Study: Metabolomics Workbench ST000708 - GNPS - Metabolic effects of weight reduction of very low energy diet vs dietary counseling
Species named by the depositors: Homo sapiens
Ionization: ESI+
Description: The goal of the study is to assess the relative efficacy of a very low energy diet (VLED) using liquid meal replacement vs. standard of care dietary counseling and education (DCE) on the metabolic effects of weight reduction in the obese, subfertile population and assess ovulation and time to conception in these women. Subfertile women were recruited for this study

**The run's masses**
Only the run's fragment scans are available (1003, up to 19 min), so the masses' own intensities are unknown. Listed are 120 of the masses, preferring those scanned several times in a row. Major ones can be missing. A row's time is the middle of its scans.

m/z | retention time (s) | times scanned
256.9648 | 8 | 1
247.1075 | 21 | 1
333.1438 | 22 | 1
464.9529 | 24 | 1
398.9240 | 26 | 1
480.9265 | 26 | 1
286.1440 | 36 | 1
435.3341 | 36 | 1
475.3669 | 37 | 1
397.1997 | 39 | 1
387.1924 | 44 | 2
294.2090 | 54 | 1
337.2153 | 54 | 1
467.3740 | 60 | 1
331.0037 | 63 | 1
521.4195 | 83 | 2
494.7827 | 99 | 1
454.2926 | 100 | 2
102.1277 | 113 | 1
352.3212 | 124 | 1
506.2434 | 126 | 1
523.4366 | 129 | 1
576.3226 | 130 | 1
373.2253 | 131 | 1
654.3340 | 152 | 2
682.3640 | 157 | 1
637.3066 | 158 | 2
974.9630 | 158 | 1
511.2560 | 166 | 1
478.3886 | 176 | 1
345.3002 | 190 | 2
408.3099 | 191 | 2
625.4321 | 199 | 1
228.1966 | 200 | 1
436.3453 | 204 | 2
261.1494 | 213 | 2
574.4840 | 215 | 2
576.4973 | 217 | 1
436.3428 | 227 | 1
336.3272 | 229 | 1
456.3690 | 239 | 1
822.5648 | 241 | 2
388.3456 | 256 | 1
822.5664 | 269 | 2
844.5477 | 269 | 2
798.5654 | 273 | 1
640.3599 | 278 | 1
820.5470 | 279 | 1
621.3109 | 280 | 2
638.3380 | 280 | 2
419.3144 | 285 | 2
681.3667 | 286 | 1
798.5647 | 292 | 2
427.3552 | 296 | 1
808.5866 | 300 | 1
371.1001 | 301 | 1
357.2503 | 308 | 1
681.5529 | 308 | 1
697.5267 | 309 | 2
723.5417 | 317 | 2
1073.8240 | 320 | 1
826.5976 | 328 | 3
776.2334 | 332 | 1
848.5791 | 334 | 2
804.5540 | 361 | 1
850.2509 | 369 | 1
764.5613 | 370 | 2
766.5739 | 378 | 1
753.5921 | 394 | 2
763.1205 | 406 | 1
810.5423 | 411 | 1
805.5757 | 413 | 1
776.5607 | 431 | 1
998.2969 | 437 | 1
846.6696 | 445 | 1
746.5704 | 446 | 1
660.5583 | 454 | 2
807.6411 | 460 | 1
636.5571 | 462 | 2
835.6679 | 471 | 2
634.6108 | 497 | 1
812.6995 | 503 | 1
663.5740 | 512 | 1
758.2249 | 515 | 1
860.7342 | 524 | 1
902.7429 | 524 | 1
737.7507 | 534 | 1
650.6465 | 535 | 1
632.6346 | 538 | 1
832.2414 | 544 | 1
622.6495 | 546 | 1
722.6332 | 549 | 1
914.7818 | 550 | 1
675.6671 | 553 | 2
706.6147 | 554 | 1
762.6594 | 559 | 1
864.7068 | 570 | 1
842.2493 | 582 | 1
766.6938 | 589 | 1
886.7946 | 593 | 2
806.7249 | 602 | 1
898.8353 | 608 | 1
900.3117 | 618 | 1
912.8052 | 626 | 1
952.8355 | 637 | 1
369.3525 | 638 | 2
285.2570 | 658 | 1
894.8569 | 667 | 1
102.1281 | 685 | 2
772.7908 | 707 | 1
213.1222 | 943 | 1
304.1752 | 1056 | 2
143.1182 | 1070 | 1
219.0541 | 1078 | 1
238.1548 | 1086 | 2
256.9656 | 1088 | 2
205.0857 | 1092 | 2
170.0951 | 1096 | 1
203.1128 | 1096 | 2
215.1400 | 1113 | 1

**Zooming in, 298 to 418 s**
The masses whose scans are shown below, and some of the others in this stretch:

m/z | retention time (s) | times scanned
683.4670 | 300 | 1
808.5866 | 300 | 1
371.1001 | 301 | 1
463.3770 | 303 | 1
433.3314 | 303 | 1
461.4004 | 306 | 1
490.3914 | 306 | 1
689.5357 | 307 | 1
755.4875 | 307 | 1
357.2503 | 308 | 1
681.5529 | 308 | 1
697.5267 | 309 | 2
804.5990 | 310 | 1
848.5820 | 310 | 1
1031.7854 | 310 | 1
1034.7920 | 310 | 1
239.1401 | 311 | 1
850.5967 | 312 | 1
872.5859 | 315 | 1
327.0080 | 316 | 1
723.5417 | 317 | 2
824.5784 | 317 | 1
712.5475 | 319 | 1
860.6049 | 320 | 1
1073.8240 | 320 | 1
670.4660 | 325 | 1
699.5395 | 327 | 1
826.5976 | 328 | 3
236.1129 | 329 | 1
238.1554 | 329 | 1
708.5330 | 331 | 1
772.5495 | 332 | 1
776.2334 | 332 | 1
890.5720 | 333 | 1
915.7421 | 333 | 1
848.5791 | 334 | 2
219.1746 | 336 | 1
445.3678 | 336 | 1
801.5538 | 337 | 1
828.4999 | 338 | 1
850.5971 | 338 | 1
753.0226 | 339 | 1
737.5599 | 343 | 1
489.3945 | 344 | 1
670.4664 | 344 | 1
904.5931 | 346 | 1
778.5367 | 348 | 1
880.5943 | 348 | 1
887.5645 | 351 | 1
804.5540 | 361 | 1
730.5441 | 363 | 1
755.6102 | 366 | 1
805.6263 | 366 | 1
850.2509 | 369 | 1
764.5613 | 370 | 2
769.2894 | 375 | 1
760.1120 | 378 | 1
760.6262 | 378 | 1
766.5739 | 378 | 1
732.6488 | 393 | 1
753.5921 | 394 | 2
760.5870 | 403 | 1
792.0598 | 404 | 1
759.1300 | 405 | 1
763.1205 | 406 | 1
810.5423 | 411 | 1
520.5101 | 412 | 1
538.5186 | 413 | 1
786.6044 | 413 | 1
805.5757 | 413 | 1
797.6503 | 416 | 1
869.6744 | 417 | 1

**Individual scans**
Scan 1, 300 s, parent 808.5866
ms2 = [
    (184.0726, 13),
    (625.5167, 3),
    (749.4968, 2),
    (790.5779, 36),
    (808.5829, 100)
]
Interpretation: C46H83NO8P+; most likely C46H82NO8P as [M+H]+. No structure assigned. Likely class: Glycerophospholipids.
Peak assignments:
  m/z 808.5829 C46H83NO8P+ (precursor)
  m/z 790.5779 C46H81NO7P+ loss of H2O
  m/z 625.5167 C34H74O7P+

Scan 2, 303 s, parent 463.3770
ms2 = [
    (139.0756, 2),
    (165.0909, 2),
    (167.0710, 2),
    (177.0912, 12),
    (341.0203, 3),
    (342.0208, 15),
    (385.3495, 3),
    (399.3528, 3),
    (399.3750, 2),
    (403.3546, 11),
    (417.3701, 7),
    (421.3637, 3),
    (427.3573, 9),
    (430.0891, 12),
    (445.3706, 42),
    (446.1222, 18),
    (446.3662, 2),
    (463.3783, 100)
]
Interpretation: Tentative composition C29H51O4+.

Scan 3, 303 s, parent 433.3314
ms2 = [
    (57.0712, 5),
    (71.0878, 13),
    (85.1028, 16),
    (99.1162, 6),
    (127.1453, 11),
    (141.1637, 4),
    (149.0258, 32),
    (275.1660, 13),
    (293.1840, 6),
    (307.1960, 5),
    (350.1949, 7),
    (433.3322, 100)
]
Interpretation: Composition C27H45O4+; not identified further. A better scan would help confirm this.

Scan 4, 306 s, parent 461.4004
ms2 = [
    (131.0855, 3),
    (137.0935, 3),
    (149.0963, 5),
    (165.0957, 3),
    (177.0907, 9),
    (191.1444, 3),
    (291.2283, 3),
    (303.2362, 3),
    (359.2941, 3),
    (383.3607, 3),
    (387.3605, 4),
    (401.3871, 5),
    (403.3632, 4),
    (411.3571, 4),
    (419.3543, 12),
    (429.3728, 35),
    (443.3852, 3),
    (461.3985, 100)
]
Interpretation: Tentative composition C30H53O3+. A better scan would help confirm this.
Peak assignments:
  m/z 461.3985 C30H53O3+ (precursor)
  m/z 429.3728 C29H49O2+ loss of CH4O
  m/z 419.3543 C27H47O3+ loss of C3H6
  m/z 359.2941 C24H39O2+
  m/z 191.1444 C13H19O+
  m/z 177.0907 C11H13O2+
  m/z 149.0963 C10H13O+
  m/z 131.0855 C10H11+

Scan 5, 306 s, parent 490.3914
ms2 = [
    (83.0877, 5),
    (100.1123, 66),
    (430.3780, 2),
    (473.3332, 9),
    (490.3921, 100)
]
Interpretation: Tentative composition C30H52NO4+. A better scan would help confirm this.
Peak assignments:
  m/z 490.3921 C30H52NO4+ (precursor)
  m/z 100.1123 C6H14N+
Structure candidates, most likely first:
  CCCCCCCCC=CCOC(=O)c1ccccc1C(=O)OCCCCCCCCCCC as [M+NH4]+, p=0.05
  CCC=CCCOC(=O)c1ccccc1C(=O)OCCCCCCCCCCCCCCCC as [M+NH4]+, p=0.04
  CCOC(=O)C1CCC2C3CCC4CC(O)C(OCC)CC4(C)C3C(NC3CCCCC3)CC12C as [M+H]+, p=0.04
  CC(CCC(=O)NC1CCCCC1)C1CCC2C3C(O)CC4CC(O)CCC4(C)C3CC(O)C12C as [M+H]+, p=0.03
  none of these, p=0.84

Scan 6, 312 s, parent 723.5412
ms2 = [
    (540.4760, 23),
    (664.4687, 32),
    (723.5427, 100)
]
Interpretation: A weak lead: SM 34:2;O2, C39H77N2O6P, [M+Na]+.
Peak assignments:
  m/z 723.5427 C39H77N2NaO6P+ (precursor)
  m/z 664.4687 C36H68NNaO6P+ loss of C3H9N
  m/z 540.4760 C34H63NNaO2+

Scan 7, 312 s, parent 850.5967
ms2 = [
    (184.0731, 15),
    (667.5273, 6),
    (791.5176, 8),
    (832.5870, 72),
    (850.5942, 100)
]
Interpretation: Likely the lipid PC 40:6;O (C48H84NO9P, [M+H]+).
Peak assignments:
  m/z 850.5942 C48H85NO9P+ (precursor)
  m/z 832.5870 C48H83NO8P+ loss of H2O
  m/z 667.5273 C36H76O8P+
  m/z 184.0731 C5H15NO4P+

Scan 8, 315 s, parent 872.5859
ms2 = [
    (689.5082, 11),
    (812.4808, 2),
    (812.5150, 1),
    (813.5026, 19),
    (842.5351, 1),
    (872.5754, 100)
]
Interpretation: Likely the lipid PC 40:6;O (C48H84NO9P, [M+Na]+).
Peak assignments:
  m/z 872.5754 C48H84NNaO9P+ (precursor)
  m/z 813.5026 C45H75NaO9P+ loss of C3H9N

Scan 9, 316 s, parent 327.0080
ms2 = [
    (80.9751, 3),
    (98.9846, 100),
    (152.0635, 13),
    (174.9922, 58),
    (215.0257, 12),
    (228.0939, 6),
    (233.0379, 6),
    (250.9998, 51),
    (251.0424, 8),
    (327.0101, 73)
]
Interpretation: C9H19Cl3O4P+; most likely C9H18Cl3O4P as [M+H]+. No structure assigned.

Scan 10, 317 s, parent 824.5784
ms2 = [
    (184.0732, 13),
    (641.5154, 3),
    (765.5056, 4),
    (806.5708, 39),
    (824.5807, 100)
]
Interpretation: A weak lead: PC 38:5;O, C46H82NO9P, [M+H]+.
Peak assignments:
  m/z 824.5807 C46H83NO9P+ (precursor)
  m/z 806.5708 C46H81NO8P+ loss of H2O
  m/z 765.5056 C43H74O9P+ loss of C3H9N
  m/z 184.0732 C5H15NO4P+

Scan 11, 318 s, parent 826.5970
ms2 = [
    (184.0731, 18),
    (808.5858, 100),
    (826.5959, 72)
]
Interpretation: C46H85NO9P+; most likely C46H84NO9P as [M+H]+. No structure assigned. Likely class: Glycerophospholipids.
Peak assignments:
  m/z 826.5959 C46H85NO9P+ (precursor)
  m/z 808.5858 C46H83NO8P+ loss of H2O
  m/z 184.0731 C5H15NO4P+

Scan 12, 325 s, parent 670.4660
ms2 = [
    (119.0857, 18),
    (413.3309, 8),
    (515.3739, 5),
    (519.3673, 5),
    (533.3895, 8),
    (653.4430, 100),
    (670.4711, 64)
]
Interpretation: C40H64NO7+; most likely C40H60O7 as [M+NH4]+. No structure assigned.
Peak assignments:
  m/z 670.4711 C40H64NO7+ (precursor)
  m/z 653.4430 C40H61O7+ loss of NH3
  m/z 519.3673 C31H51O6+
  m/z 515.3739 C32H51O5+
  m/z 119.0857 C9H11+

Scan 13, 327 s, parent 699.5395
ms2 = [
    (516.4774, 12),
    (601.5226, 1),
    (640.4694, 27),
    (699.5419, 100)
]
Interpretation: C37H77N2NaO6P+; most likely C37H77N2O6P as [M+Na]+. No structure assigned.
Peak assignments:
  m/z 699.5419 C37H77N2NaO6P+ (precursor)
  m/z 640.4694 C34H68NNaO6P+ loss of C3H9N

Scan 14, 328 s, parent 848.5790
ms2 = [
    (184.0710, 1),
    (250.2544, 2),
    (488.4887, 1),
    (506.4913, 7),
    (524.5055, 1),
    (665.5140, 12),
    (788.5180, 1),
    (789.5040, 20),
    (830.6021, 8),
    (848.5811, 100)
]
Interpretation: Likely the lipid PC 38:4;O (C46H84NO9P, [M+Na]+).
Peak assignments:
  m/z 848.5811 C46H84NNaO9P+ (precursor)
  m/z 789.5040 C43H75NaO9P+ loss of C3H9N
  m/z 506.4913 C31H65NNaO2+
  m/z 250.2544 C17H32N+

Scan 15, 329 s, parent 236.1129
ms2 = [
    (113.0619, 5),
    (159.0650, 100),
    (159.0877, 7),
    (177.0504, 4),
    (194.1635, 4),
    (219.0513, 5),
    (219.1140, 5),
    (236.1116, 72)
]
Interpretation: Formula candidates: C9H18NO6+ 0.29.

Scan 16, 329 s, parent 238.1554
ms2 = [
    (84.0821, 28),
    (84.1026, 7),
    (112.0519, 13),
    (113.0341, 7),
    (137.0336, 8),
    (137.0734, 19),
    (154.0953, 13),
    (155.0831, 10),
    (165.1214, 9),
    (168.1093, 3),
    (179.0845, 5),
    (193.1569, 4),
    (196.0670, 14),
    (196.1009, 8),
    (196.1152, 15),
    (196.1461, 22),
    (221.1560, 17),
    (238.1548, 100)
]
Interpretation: Tentative composition C12H20N3O2+. This ion alone may not settle the call.

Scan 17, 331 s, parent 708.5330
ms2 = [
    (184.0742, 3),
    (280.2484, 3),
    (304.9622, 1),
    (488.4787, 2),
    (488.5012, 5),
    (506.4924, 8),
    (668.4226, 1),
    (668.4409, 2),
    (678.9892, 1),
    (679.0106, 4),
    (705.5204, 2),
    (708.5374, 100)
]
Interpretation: Tentative composition C41H75NO6P+.

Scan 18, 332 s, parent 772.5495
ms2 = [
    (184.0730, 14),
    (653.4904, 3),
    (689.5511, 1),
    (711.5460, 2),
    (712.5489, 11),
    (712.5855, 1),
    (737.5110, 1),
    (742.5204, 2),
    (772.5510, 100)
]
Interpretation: A weak lead: PC 34:3;O, C42H78NO9P, [M+H]+. A better scan would help confirm this.
Peak assignments:
  m/z 772.5510 C42H79NO9P+ (precursor)
  m/z 689.5511 C39H78O7P+ loss of C3HNO2
  m/z 653.4904 C38H70O6P+
  m/z 184.0730 C5H15NO4P+

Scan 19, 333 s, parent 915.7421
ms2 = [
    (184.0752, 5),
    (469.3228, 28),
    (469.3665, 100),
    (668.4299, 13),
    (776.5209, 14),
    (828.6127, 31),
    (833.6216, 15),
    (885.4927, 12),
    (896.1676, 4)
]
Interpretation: Tentative composition C58H100NaO6+. A better scan would help confirm this.

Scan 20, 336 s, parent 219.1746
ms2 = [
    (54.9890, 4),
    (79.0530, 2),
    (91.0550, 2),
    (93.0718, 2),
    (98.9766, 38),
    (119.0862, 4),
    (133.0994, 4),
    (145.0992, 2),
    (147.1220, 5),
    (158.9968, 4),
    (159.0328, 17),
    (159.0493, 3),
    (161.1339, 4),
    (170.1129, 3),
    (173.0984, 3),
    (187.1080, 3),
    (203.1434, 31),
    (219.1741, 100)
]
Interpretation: Composition C15H23O+; not identified further. A better scan would help confirm this.

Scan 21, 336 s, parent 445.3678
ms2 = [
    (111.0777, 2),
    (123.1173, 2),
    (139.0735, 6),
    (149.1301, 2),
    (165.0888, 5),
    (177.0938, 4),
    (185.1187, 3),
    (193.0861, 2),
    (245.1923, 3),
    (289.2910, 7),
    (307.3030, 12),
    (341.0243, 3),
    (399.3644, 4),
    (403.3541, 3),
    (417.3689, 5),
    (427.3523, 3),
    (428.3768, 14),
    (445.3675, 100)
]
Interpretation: Tentative composition C29H49O3+. A better scan would help confirm this.

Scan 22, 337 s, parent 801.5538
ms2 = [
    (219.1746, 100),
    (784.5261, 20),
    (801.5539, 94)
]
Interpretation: Tentatively Irganox 3114, CC(C)(C)c1cc(Cn2c(=O)n(Cc3cc(C(C)(C)C)c(O)c(C(C)(C)C)c3)c(=O)n(Cc3cc(C(C)(C)C)c(O)c(C(C)(C)C)c3)c2=O)cc(C(C)(C)C)c1O (C48H69N3O6, [M+NH4]+). Likely class: Benzene and substituted derivatives.
Peak assignments:
  m/z 801.5539 C48H73N4O6+ (precursor)
  m/z 784.5261 C48H70N3O6+ loss of NH3
  m/z 219.1746 C15H23O+
Structure candidates for C48H69N3O6 [M+NH4]+, most likely first:
  Irganox 3114, CC(C)(C)c1cc(Cn2c(=O)n(Cc3cc(C(C)(C)C)c(O)c(C(C)(C)C)c3)c(=O)n(Cc3cc(C(C)(C)C)c(O)c(C(C)(C)C)c3)c2=O)cc(C(C)(C)C)c1O, p=0.65
  none of these, p=0.35

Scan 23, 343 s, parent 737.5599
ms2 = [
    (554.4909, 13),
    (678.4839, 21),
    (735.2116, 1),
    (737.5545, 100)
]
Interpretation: C40H79N2NaO6P+; most likely C40H79N2O6P as [M+Na]+. No structure assigned.
Peak assignments:
  m/z 737.5545 C40H79N2NaO6P+ (precursor)
  m/z 678.4839 C37H70NNaO6P+ loss of C3H9N
  m/z 554.4909 C35H65NNaO2+

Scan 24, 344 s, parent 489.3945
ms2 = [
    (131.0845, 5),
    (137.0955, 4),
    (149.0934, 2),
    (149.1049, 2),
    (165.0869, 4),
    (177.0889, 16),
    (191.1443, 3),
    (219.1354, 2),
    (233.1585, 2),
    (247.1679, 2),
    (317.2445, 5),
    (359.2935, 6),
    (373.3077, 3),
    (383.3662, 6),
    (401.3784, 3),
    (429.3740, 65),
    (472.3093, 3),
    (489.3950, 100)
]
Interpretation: Composition C31H53O4+; not identified further. Likely class: Prenol lipids. A better scan would help confirm this.
Peak assignments:
  m/z 489.3950 C31H53O4+ (precursor)
  m/z 429.3740 C29H49O2+ loss of C2H4O2
  m/z 401.3784 C28H49O+ loss of C3H4O3
  m/z 191.1443 C13H19O+
  m/z 137.0955 C9H13O+

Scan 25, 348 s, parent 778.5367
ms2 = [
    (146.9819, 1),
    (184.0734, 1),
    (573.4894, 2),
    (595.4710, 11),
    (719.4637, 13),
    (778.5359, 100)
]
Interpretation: Tentative composition C42H78NNaO8P+. Likely class: Glycerophospholipids.
Peak assignments:
  m/z 778.5359 C42H78NNaO8P+ (precursor)
  m/z 719.4637 C39H69NaO8P+ loss of C3H9N
  m/z 146.9819 C2H5NaO4P+

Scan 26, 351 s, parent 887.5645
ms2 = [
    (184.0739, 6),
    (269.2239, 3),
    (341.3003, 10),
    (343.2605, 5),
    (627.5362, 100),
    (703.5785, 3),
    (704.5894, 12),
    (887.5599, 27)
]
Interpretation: A weak lead: PI 38:4, C47H83O13P, [M+H]+.
Peak assignments:
  m/z 887.5599 C47H84O13P+ (precursor)
  m/z 704.5894 C44H81O4P+•
  m/z 627.5362 C41H71O4+

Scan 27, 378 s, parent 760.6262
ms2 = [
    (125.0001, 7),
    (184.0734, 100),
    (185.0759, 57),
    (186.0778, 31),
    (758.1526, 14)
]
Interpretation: Tentative composition C42H85N3O6P+. What was isolated is the M+2 isotope of that ion.

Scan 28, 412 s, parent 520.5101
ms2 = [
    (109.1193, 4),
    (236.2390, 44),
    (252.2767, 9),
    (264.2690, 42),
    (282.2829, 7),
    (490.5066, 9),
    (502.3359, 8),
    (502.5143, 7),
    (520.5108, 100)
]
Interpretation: Composition C34H66NO2+; not identified further. Likely class: Sphingolipids. A better scan would help confirm this.
Peak assignments:
  m/z 520.5108 C34H66NO2+ (precursor)
  m/z 264.2690 C18H34N+
  m/z 236.2390 C16H30N+

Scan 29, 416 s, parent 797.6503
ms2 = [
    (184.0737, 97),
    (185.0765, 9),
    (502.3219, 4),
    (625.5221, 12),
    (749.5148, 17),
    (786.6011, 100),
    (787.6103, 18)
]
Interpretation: Composition C46H90N2O6P+; not identified further.

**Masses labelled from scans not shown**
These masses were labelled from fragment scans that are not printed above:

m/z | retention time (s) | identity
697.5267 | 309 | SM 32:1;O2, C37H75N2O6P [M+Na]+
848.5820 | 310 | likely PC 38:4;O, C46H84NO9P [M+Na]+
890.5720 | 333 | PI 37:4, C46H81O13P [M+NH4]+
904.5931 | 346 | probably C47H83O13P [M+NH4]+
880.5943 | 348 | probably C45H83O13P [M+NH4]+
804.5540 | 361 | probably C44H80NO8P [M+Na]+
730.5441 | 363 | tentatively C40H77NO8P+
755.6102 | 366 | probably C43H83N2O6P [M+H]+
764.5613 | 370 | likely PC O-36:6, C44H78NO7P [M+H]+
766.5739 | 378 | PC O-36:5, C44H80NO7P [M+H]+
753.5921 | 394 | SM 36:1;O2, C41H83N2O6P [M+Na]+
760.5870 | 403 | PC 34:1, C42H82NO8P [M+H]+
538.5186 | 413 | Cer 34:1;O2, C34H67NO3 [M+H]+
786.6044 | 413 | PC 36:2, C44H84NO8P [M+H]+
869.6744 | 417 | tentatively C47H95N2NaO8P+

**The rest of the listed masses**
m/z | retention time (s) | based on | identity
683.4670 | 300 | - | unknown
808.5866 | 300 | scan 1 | probably C46H82NO8P [M+H]+
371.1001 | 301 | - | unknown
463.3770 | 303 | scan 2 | tentatively C29H51O4+
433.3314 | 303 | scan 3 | probably C27H45O4+
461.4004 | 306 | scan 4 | tentatively C30H53O3+
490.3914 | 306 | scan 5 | tentatively C30H52NO4+
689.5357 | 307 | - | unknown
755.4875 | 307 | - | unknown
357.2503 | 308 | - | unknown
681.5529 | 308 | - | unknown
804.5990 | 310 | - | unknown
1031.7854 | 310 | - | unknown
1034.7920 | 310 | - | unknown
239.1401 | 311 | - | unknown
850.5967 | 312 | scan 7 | likely PC 40:6;O, C48H84NO9P [M+H]+
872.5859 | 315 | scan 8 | likely PC 40:6;O, C48H84NO9P [M+Na]+
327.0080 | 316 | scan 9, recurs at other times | probably C9H18Cl3O4P [M+H]+ (perhaps background, or a peak's tail)
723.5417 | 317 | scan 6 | tentatively SM 34:2;O2, C39H77N2O6P [M+Na]+
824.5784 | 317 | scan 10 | tentatively PC 38:5;O, C46H82NO9P [M+H]+
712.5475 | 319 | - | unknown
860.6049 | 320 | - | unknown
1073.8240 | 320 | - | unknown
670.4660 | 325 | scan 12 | probably C40H60O7 [M+NH4]+
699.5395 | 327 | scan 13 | probably C37H77N2O6P [M+Na]+
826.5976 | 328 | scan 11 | probably C46H84NO9P [M+H]+
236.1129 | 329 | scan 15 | unknown
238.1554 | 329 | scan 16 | tentatively C12H20N3O2+
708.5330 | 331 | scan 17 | tentatively C41H75NO6P+
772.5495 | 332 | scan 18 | tentatively PC 34:3;O, C42H78NO9P [M+H]+
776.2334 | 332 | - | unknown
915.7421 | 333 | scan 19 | tentatively C58H100NaO6+
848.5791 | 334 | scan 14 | likely PC 38:4;O, C46H84NO9P [M+Na]+
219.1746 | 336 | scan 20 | probably C15H23O+
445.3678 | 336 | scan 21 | tentatively C29H49O3+
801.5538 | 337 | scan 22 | tentatively Irganox 3114, C48H69N3O6 [M+NH4]+, usually a lab contaminant
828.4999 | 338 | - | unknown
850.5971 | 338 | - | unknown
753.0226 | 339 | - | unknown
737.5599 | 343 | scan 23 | probably C40H79N2O6P [M+Na]+
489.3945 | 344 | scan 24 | probably C31H53O4+
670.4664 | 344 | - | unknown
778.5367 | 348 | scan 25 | tentatively C42H78NNaO8P+
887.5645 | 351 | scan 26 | tentatively PI 38:4, C47H83O13P [M+H]+
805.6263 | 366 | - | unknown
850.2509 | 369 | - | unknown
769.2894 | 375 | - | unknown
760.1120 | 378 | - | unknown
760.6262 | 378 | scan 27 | perhaps an isotope peak of C42H85N3O6P+
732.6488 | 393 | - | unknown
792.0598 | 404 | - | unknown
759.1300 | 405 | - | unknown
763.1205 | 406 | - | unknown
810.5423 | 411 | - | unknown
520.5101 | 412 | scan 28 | probably C34H66NO2+
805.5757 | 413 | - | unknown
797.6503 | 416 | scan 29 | probably C46H90N2O6P+